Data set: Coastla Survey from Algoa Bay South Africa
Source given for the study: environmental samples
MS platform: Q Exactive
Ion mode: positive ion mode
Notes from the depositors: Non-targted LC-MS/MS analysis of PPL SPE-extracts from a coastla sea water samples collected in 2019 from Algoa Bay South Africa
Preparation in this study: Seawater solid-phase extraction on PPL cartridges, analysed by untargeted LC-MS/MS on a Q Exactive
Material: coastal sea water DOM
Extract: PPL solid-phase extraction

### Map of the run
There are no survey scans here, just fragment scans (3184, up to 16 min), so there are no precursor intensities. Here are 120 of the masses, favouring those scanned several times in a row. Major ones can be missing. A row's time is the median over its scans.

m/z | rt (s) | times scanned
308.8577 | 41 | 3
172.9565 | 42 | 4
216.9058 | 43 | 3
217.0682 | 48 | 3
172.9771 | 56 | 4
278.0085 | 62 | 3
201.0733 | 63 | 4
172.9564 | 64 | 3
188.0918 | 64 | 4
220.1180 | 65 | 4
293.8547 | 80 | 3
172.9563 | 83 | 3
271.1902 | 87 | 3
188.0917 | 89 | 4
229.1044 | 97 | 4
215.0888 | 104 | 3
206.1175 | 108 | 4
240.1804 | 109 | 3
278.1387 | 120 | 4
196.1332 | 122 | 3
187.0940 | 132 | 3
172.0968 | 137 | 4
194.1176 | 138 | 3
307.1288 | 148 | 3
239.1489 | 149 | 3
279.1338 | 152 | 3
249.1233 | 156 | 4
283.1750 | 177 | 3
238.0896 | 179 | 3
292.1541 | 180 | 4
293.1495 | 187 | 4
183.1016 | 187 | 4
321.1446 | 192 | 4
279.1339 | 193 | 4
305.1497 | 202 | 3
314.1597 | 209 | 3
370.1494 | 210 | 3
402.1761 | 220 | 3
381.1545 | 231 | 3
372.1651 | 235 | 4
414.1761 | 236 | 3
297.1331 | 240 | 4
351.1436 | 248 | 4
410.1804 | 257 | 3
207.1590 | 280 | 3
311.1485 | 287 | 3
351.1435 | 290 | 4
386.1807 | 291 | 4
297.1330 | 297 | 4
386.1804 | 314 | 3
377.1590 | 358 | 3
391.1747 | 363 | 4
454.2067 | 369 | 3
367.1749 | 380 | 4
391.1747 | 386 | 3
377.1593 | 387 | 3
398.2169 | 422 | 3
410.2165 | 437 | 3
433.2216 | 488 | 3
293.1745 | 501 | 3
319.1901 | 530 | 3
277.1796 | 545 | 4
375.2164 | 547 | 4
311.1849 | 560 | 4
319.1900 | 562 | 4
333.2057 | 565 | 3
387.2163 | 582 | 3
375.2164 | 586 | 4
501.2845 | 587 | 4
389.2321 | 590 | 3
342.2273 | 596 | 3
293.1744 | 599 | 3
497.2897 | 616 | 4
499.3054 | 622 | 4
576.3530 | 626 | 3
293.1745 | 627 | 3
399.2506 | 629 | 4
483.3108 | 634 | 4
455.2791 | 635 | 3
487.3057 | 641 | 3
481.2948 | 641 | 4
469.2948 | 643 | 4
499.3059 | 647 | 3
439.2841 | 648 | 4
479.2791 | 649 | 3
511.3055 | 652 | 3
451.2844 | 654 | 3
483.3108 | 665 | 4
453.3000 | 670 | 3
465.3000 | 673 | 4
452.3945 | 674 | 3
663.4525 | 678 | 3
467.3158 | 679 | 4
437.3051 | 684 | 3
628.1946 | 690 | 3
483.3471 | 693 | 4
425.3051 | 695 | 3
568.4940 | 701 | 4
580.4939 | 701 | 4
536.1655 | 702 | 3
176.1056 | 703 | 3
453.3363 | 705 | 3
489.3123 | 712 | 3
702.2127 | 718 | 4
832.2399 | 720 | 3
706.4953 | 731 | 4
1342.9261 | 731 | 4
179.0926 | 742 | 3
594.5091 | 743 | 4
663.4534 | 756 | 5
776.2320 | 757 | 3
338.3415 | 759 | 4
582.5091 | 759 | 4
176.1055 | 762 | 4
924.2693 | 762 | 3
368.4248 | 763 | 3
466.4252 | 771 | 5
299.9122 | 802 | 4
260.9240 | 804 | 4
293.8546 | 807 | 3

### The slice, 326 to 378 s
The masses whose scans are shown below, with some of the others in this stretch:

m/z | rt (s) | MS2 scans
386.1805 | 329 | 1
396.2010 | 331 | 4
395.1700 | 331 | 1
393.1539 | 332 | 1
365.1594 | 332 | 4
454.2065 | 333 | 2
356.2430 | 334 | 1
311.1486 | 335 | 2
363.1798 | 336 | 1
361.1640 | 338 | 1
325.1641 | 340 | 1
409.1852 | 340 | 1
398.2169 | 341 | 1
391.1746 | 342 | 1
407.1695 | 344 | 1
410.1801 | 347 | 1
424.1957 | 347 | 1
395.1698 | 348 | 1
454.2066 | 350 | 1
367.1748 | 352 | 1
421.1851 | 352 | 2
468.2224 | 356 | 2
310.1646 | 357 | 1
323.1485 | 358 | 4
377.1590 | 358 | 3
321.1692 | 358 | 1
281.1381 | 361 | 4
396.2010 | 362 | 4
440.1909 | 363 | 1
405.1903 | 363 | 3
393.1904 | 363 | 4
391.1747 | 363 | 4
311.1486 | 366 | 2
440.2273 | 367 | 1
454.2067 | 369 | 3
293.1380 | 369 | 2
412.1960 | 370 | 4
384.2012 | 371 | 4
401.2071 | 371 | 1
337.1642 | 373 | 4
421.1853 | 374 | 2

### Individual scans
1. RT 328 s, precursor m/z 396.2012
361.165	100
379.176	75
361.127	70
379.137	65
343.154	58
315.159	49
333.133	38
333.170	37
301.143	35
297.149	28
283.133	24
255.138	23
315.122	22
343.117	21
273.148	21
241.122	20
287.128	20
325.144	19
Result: C20H30NO7+; most likely C20H26O7 as [M+NH4]+. No structure assigned.
Peak assignments:
- 255.138: C17H19O2+
- 273.148: C17H21O3+
- 283.133: C18H19O3+
- 287.128: C17H19O4+
- 297.149: C19H21O3+
- 301.143: C18H21O4+
- 315.159: C19H23O4+
- 325.144: C20H21O4+
- 333.133: C18H21O6+
- 333.170: C19H25O5+ loss of CH5NO2
- 343.154: C20H23O5+ loss of 2 H2O + NH3
- 361.165: C20H25O6+ loss of H2O + NH3
- 379.176: C20H27O7+ loss of NH3

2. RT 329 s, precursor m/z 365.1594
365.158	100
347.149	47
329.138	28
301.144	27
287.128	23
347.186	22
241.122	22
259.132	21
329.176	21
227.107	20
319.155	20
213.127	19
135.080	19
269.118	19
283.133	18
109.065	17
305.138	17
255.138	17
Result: Ion formula C19H25O7+; adduct and structure open.
Peak assignments:
- 109.065: C7H9O+
- 213.127: C15H17O+
- 227.107: C15H15O2+
- 241.122: C16H17O2+
- 255.138: C17H19O2+
- 269.118: C17H17O3+
- 283.133: C18H19O3+
- 287.128: C17H19O4+ loss of C2H6O3
- 301.144: C18H21O4+ loss of CH2O2 + H2O
- 305.138: C17H21O5+ loss of C2H4O2
- 319.155: C18H23O5+ loss of CH2O2
- 329.138: C19H21O5+ loss of 2 H2O
- 347.149: C19H23O6+ loss of H2O
- 365.158: precursor

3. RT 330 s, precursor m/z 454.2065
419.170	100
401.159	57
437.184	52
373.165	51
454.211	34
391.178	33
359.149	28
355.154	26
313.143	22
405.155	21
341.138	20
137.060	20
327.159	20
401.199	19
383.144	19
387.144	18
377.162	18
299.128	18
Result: C22H32NO9+; most likely C22H28O9 as [M+NH4]+. No structure assigned.
Peak assignments:
- 137.060: C8H9O2+
- 313.143: C19H21O4+
- 327.159: C20H23O4+
- 341.138: C20H21O5+
- 355.154: C21H23O5+
- 359.149: C20H23O6+
- 373.165: C21H25O6+
- 387.144: C21H23O7+
- 405.155: C21H25O8+
- 419.170: C22H27O8+ loss of H2O + NH3
- 454.211: precursor

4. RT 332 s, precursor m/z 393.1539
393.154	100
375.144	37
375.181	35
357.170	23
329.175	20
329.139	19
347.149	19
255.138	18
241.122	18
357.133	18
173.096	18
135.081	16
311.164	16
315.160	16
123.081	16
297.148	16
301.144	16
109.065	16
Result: Ion formula C20H25O8+; adduct and structure open.
Peak assignments:
- 109.065: C7H9O+
- 241.122: C16H17O2+
- 255.138: C17H19O2+
- 297.148: C19H21O3+ loss of CH4O5
- 301.144: C18H21O4+ loss of C2H4O4
- 315.160: C19H23O4+ loss of CH2O4
- 329.139: C19H21O5+ loss of CH2O2 + H2O
- 347.149: C19H23O6+ loss of CH2O2
- 357.133: C20H21O6+ loss of 2 H2O
- 375.144: C20H23O7+ loss of H2O
- 393.154: precursor

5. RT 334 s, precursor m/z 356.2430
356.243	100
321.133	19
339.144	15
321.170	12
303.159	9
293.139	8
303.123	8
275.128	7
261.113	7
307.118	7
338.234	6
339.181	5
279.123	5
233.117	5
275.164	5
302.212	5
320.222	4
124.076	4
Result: Ion formula probably C19H34NO5+. This spectrum alone may not be enough to confirm it.

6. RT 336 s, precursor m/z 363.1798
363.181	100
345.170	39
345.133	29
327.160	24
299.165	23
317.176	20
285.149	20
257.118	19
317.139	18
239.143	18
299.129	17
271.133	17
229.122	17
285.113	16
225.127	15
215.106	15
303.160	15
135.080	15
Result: Ion formula C20H27O6+; adduct and structure open.
Peak assignments:
- 215.106: C14H15O2+
- 225.127: C16H17O+
- 229.122: C15H17O2+
- 239.143: C17H19O+
- 257.118: C16H17O3+
- 271.133: C17H19O3+ loss of C3H8O3
- 285.113: C17H17O4+
- 285.149: C18H21O3+ loss of C2H6O3
- 299.129: C18H19O4+
- 299.165: C19H23O3+ loss of CH2O2 + H2O
- 303.160: C18H23O4+ loss of C2H4O2
- 317.139: C18H21O5+ loss of C2H6O
- 317.176: C19H25O4+ loss of CH2O2
- 327.160: C20H23O4+ loss of 2 H2O
- 345.170: C20H25O5+ loss of H2O
- 363.181: precursor

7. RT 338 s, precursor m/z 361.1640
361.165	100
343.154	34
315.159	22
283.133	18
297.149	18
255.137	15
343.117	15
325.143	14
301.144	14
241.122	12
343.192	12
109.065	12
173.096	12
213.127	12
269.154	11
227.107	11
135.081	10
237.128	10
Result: Ion formula probably C20H25O6+. This ion alone may not settle the call.
Peak assignments:
- 109.065: C7H9O+
- 213.127: C15H17O+
- 227.107: C15H15O2+
- 237.128: C17H17O+
- 241.122: C16H17O2+
- 269.154: C18H21O2+ loss of C2H4O4
- 283.133: C18H19O3+ loss of C2H6O3
- 297.149: C19H21O3+ loss of CH2O2 + H2O
- 301.144: C18H21O4+ loss of C2H4O2
- 315.159: C19H23O4+ loss of CH2O2
- 325.143: C20H21O4+ loss of 2 H2O
- 343.154: C20H23O5+ loss of H2O
- 361.165: precursor

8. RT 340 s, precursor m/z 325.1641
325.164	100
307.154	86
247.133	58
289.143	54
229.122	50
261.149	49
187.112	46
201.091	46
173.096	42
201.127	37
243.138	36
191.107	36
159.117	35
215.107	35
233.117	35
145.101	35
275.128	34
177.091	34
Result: C17H25O6+; most likely C17H24O6 as [M+H]+. No structure assigned.
Peak assignments:
- 177.091: C11H13O2+
- 191.107: C12H15O2+
- 201.127: C14H17O+
- 215.107: C14H15O2+
- 229.122: C15H17O2+
- 233.117: C14H17O3+ loss of C3H8O3
- 243.138: C16H19O2+
- 247.133: C15H19O3+ loss of C2H6O3
- 261.149: C16H21O3+ loss of CH2O2 + H2O
- 275.128: C16H19O4+
- 289.143: C17H21O4+ loss of 2 H2O
- 307.154: C17H23O5+ loss of H2O
- 325.164: precursor

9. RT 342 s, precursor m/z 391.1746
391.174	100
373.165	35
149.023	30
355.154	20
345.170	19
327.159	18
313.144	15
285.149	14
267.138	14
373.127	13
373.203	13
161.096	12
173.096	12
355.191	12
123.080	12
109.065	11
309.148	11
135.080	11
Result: Ion formula C21H27O7+; adduct and structure open.
Peak assignments:
- 109.065: C7H9O+
- 149.023: C8H5O3+
- 267.138: C18H19O2+
- 285.149: C18H21O3+
- 309.148: C20H21O3+
- 313.144: C19H21O4+ loss of C2H6O3
- 327.159: C20H23O4+ loss of CH2O2 + H2O
- 345.170: C20H25O5+ loss of CH2O2
- 355.154: C21H23O5+ loss of 2 H2O
- 373.165: C21H25O6+ loss of H2O
- 391.174: precursor

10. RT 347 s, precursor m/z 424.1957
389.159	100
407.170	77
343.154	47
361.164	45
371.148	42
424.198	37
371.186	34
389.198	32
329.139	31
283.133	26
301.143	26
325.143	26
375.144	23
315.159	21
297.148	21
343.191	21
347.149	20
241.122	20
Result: C21H30NO8+; most likely C21H26O8 as [M+NH4]+. No structure assigned.
Peak assignments:
- 241.122: C16H17O2+
- 283.133: C18H19O3+
- 297.148: C19H21O3+
- 301.143: C18H21O4+
- 315.159: C19H23O4+
- 325.143: C20H21O4+
- 329.139: C19H21O5+
- 343.154: C20H23O5+
- 347.149: C19H23O6+ loss of C2H7NO2
- 361.164: C20H25O6+ loss of CH5NO2
- 375.144: C20H23O7+
- 389.159: C21H25O7+ loss of H2O + NH3
- 407.170: C21H27O8+ loss of NH3
- 424.198: precursor

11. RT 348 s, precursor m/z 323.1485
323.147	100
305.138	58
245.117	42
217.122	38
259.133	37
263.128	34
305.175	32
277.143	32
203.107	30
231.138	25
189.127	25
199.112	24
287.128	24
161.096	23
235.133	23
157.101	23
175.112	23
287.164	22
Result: Ion formula C17H23O6+; adduct and structure open.
Peak assignments:
- 189.127: C13H17O+
- 199.112: C14H15O+
- 203.107: C13H15O2+
- 217.122: C14H17O2+
- 231.138: C15H19O2+ loss of C2H4O4
- 235.133: C14H19O3+ loss of C3H4O3
- 245.117: C15H17O3+ loss of C2H6O3
- 259.133: C16H19O3+ loss of CH2O2 + H2O
- 263.128: C15H19O4+ loss of C2H4O2
- 277.143: C16H21O4+ loss of CH2O2
- 287.128: C17H19O4+ loss of 2 H2O
- 305.138: C17H21O5+ loss of H2O
- 323.147: precursor

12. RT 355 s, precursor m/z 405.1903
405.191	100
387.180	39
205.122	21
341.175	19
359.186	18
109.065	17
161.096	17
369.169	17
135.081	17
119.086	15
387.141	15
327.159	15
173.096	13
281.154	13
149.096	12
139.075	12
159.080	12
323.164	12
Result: C22H29O7+; most likely C22H28O7 as [M+H]+. No structure assigned.
Peak assignments:
- 109.065: C7H9O+
- 119.086: C9H11+
- 139.075: C8H11O2+
- 159.080: C11H11O+
- 205.122: C13H17O2+
- 281.154: C19H21O2+
- 323.164: C21H23O3+
- 327.159: C20H23O4+ loss of C2H6O3
- 341.175: C21H25O4+ loss of CH2O2 + H2O
- 359.186: C21H27O5+ loss of CH2O2
- 369.169: C22H25O5+ loss of 2 H2O
- 387.180: C22H27O6+ loss of H2O
- 405.191: precursor

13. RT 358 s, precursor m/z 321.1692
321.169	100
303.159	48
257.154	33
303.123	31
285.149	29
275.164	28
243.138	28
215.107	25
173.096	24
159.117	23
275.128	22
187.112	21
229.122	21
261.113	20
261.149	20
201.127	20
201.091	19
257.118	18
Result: C18H25O5+; most likely C18H24O5 as [M+H]+. No structure assigned.
Peak assignments:
- 201.091: C13H13O2+
- 201.127: C14H17O+
- 215.107: C14H15O2+
- 229.122: C15H17O2+ loss of C3H8O3
- 243.138: C16H19O2+ loss of C2H6O3
- 257.118: C16H17O3+
- 257.154: C17H21O2+ loss of CH2O2 + H2O
- 261.113: C15H17O4+ loss of C3H8O
- 261.149: C16H21O3+ loss of C2H4O2
- 275.128: C16H19O4+ loss of C2H6O
- 275.164: C17H23O3+ loss of CH2O2
- 285.149: C18H21O3+ loss of 2 H2O
- 303.159: C18H23O4+ loss of H2O
- 321.169: precursor

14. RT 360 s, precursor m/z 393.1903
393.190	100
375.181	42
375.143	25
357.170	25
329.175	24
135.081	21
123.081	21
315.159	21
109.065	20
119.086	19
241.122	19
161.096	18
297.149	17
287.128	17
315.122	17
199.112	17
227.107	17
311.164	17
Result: C21H29O7+; most likely C21H28O7 as [M+H]+. No structure assigned.
Peak assignments:
- 109.065: C7H9O+
- 119.086: C9H11+
- 199.112: C14H15O+
- 227.107: C15H15O2+
- 241.122: C16H17O2+
- 287.128: C17H19O4+
- 297.149: C19H21O3+
- 311.164: C20H23O3+
- 315.122: C18H19O5+
- 315.159: C19H23O4+ loss of C2H6O3
- 329.175: C20H25O4+ loss of CH2O2 + H2O
- 357.170: C21H25O5+ loss of 2 H2O
- 375.181: C21H27O6+ loss of H2O
- 393.190: precursor

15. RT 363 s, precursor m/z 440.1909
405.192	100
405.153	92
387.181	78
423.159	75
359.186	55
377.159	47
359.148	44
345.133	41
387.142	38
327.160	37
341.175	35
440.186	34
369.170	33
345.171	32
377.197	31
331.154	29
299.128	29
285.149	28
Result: C21H30NO9+; most likely C21H26O9 as [M+NH4]+. No structure assigned.

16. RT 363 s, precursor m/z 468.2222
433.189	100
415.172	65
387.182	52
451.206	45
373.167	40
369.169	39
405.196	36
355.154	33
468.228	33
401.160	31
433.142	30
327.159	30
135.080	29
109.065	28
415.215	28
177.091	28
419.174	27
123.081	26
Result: C23H34NO9+; most likely C23H30O9 as [M+NH4]+. No structure assigned.
Peak assignments:
- 109.065: C7H9O+
- 177.091: C11H13O2+
- 327.159: C20H23O4+
- 355.154: C21H23O5+
- 387.182: C22H27O6+
- 401.160: C22H25O7+
- 468.228: precursor

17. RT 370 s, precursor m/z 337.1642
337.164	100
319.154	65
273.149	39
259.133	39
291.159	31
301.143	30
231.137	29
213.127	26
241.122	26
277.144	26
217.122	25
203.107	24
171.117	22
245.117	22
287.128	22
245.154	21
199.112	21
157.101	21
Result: Ion formula C18H25O6+; adduct and structure open.
Peak assignments:
- 171.117: C13H15+
- 199.112: C14H15O+
- 203.107: C13H15O2+
- 213.127: C15H17O+
- 217.122: C14H17O2+
- 231.137: C15H19O2+
- 241.122: C16H17O2+
- 245.117: C15H17O3+ loss of C3H8O3
- 245.154: C16H21O2+ loss of C2H4O4
- 259.133: C16H19O3+ loss of C2H6O3
- 273.149: C17H21O3+ loss of CH2O2 + H2O
- 277.144: C16H21O4+ loss of C2H4O2
- 287.128: C17H19O4+
- 291.159: C17H23O4+ loss of CH2O2
- 301.143: C18H21O4+ loss of 2 H2O
- 319.154: C18H23O5+ loss of H2O
- 337.164: precursor

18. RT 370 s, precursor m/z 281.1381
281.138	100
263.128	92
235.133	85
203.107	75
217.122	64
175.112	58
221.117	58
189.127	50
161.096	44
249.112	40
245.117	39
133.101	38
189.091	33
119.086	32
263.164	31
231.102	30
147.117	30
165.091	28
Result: C15H21O5+; most likely C15H20O5 as [M+H]+. No structure assigned.
Peak assignments:
- 119.086: C9H11+
- 147.117: C11H15+
- 165.091: C10H13O2+
- 189.091: C12H13O2+ loss of C3H8O3
- 189.127: C13H17O+ loss of C2H4O4
- 203.107: C13H15O2+ loss of C2H6O3
- 217.122: C14H17O2+ loss of CH2O2 + H2O
- 221.117: C13H17O3+ loss of C2H4O2
- 231.102: C14H15O3+
- 235.133: C14H19O3+ loss of CH2O2
- 245.117: C15H17O3+ loss of 2 H2O
- 249.112: C14H17O4+ loss of CH4O
- 263.128: C15H19O4+ loss of H2O
- 281.138: precursor

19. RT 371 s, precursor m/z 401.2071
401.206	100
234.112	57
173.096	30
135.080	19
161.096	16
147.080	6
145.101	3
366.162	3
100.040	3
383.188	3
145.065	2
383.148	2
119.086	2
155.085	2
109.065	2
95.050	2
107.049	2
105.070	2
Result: C22H29N2O5+; most likely C22H28N2O5 as [M+H]+. No structure assigned.
Structure candidates for C22H28N2O5 [M+H]+, most likely first:
- CC(Cc1ccc(OCC2CNC(=O)O2)cc1)NCC(O)COc1ccccc1 (in silico): 20%
- something else: 80%
Peak assignments:
- 100.040: C4H6NO2+
- 145.065: C10H9O+
- 147.080: C10H11O+
- 234.112: C13H16NO3+
- 401.206: precursor

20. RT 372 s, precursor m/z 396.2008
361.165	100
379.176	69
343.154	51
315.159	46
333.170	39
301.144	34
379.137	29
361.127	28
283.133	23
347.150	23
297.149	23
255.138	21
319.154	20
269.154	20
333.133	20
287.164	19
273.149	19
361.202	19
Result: C20H30NO7+; most likely C20H26O7 as [M+NH4]+. No structure assigned.
Peak assignments:
- 255.138: C17H19O2+
- 269.154: C18H21O2+
- 273.149: C17H21O3+
- 283.133: C18H19O3+
- 287.164: C18H23O3+
- 297.149: C19H21O3+
- 301.144: C18H21O4+
- 315.159: C19H23O4+
- 319.154: C18H23O5+ loss of C2H7NO2
- 333.133: C18H21O6+
- 333.170: C19H25O5+ loss of CH5NO2
- 343.154: C20H23O5+ loss of 2 H2O + NH3
- 347.150: C19H23O6+
- 361.165: C20H25O6+ loss of H2O + NH3
- 379.176: C20H27O7+ loss of NH3

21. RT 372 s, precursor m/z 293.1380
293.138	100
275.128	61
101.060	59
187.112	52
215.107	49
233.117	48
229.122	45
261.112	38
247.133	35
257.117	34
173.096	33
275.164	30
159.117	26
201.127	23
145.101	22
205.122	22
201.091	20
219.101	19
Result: Ion formula C16H21O5+; adduct and structure open.
Peak assignments:
- 101.060: C5H9O2+
- 201.091: C13H13O2+ loss of C3H8O3
- 201.127: C14H17O+ loss of C2H4O4
- 205.122: C13H17O2+ loss of C3H4O3
- 215.107: C14H15O2+ loss of C2H6O3
- 219.101: C13H15O3+ loss of C3H6O2
- 229.122: C15H17O2+ loss of CH2O2 + H2O
- 233.117: C14H17O3+ loss of C2H4O2
- 247.133: C15H19O3+ loss of CH2O2
- 257.117: C16H17O3+ loss of 2 H2O
- 261.112: C15H17O4+ loss of CH4O
- 275.128: C16H19O4+ loss of H2O
- 293.138: precursor

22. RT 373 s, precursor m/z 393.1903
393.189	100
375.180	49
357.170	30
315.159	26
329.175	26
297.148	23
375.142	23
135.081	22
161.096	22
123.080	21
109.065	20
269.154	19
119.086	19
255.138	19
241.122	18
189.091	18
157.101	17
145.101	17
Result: C21H29O7+; most likely C21H28O7 as [M+H]+. No structure assigned.
Peak assignments:
- 109.065: C7H9O+
- 119.086: C9H11+
- 189.091: C12H13O2+
- 241.122: C16H17O2+
- 255.138: C17H19O2+
- 269.154: C18H21O2+
- 297.148: C19H21O3+
- 315.159: C19H23O4+ loss of C2H6O3
- 329.175: C20H25O4+ loss of CH2O2 + H2O
- 357.170: C21H25O5+ loss of 2 H2O
- 375.180: C21H27O6+ loss of H2O
- 393.189: precursor

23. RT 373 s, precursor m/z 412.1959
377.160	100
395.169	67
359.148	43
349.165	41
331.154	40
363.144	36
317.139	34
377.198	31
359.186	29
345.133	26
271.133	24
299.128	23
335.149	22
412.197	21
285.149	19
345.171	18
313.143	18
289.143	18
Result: C20H30NO8+; most likely C20H26O8 as [M+NH4]+. No structure assigned.
Peak assignments:
- 271.133: C17H19O3+
- 285.149: C18H21O3+
- 289.143: C17H21O4+
- 299.128: C18H19O4+
- 313.143: C19H21O4+
- 317.139: C18H21O5+
- 331.154: C19H23O5+
- 335.149: C18H23O6+ loss of C2H7NO2
- 345.133: C19H21O6+
- 349.165: C19H25O6+ loss of CH5NO2
- 363.144: C19H23O7+
- 377.160: C20H25O7+ loss of H2O + NH3
- 412.197: precursor

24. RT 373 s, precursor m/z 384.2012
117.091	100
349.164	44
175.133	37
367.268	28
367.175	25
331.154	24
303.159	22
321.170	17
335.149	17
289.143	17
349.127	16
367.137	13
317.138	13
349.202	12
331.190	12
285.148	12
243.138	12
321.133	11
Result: C19H30NO7+; most likely C19H26O7 as [M+NH4]+. No structure assigned.
Peak assignments:
- 117.091: C6H13O2+
- 175.133: C9H19O3+
- 243.138: C16H19O2+
- 285.148: C18H21O3+
- 289.143: C17H21O4+
- 303.159: C18H23O4+
- 317.138: C18H21O5+
- 321.133: C17H21O6+
- 321.170: C18H25O5+ loss of CH5NO2
- 331.154: C19H23O5+ loss of 2 H2O + NH3
- 335.149: C18H23O6+
- 349.164: C19H25O6+ loss of H2O + NH3
- 367.175: C19H27O7+ loss of NH3

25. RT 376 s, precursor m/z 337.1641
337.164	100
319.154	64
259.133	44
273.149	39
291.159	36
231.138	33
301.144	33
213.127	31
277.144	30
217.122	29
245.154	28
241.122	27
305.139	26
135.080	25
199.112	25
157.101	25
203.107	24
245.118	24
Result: Ion formula C18H25O6+; adduct and structure open.
Peak assignments:
- 199.112: C14H15O+
- 203.107: C13H15O2+
- 213.127: C15H17O+
- 217.122: C14H17O2+
- 231.138: C15H19O2+
- 241.122: C16H17O2+
- 245.118: C15H17O3+ loss of C3H8O3
- 245.154: C16H21O2+ loss of C2H4O4
- 259.133: C16H19O3+ loss of C2H6O3
- 273.149: C17H21O3+ loss of CH2O2 + H2O
- 277.144: C16H21O4+ loss of C2H4O2
- 291.159: C17H23O4+ loss of CH2O2
- 301.144: C18H21O4+ loss of 2 H2O
- 305.139: C17H21O5+ loss of CH4O
- 319.154: C18H23O5+ loss of H2O
- 337.164: precursor

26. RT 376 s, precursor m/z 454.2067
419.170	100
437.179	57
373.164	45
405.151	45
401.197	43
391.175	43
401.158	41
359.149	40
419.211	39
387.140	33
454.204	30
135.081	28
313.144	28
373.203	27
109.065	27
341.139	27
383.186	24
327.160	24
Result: C22H32NO9+; most likely C22H28O9 as [M+NH4]+. No structure assigned.
Peak assignments:
- 109.065: C7H9O+
- 313.144: C19H21O4+
- 327.160: C20H23O4+
- 341.139: C20H21O5+
- 359.149: C20H23O6+
- 373.164: C21H25O6+
- 391.175: C21H27O7+ loss of CH5NO2
- 419.170: C22H27O8+ loss of H2O + NH3
- 454.204: precursor

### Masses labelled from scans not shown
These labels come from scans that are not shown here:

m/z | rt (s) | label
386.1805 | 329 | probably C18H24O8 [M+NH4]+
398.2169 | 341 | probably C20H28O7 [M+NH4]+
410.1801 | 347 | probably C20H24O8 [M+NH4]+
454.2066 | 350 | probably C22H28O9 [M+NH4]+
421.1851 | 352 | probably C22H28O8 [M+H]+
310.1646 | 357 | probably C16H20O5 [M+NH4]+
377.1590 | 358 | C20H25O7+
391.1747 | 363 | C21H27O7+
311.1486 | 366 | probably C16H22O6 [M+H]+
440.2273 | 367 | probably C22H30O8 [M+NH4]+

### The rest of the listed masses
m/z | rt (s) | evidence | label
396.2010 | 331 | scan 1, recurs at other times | probably C20H26O7 [M+NH4]+ (perhaps background, or a peak's tail)
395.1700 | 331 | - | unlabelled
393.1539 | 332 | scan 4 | C20H25O8+
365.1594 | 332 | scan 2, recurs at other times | C19H25O7+ (perhaps background, or a peak's tail)
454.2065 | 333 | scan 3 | probably C22H28O9 [M+NH4]+
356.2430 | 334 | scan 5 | tentatively C19H34NO5+
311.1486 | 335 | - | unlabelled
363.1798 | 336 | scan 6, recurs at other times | C20H27O6+ (perhaps background, or a peak's tail)
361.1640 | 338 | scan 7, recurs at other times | tentatively C20H25O6+ (perhaps background, or a peak's tail)
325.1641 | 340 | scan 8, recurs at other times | probably C17H24O6 [M+H]+ (perhaps background, or a peak's tail)
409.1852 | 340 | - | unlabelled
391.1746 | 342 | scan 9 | C21H27O7+
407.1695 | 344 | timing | probably [M+H]+ of the molecule that gives 424.1957 (C21H26O8)
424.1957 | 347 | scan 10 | probably C21H26O8 [M+NH4]+
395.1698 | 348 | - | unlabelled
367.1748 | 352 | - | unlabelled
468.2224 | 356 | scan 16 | probably C23H30O9 [M+NH4]+
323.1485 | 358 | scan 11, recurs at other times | C17H23O6+ (perhaps background, or a peak's tail)
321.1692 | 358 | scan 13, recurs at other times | probably C18H24O5 [M+H]+ (perhaps background, or a peak's tail)
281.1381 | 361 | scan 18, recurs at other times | probably C15H20O5 [M+H]+ (perhaps background, or a peak's tail)
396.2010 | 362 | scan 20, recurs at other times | probably C20H26O7 [M+NH4]+ (perhaps background, or a peak's tail)
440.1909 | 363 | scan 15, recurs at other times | probably C21H26O9 [M+NH4]+ (perhaps background, or a peak's tail)
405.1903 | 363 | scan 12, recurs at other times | probably C22H28O7 [M+H]+ (perhaps background, or a peak's tail)
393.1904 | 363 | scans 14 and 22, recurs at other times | probably C21H28O7 [M+H]+ (perhaps background, or a peak's tail)
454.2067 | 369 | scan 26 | probably C22H28O9 [M+NH4]+
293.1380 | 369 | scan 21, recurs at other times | C16H21O5+ (perhaps background, or a peak's tail)
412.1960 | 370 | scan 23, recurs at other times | probably C20H26O8 [M+NH4]+ (perhaps background, or a peak's tail)
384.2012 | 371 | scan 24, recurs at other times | probably C19H26O7 [M+NH4]+ (perhaps background, or a peak's tail)
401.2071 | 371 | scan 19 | probably C22H28N2O5 [M+H]+
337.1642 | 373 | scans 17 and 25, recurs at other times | C18H25O6+ (perhaps background, or a peak's tail)
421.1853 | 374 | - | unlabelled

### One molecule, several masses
- At 347 s, 2 masses probably come from one molecule, C21H26O8: 424.1957 [M+NH4]+ and 407.1695 [M+H]+.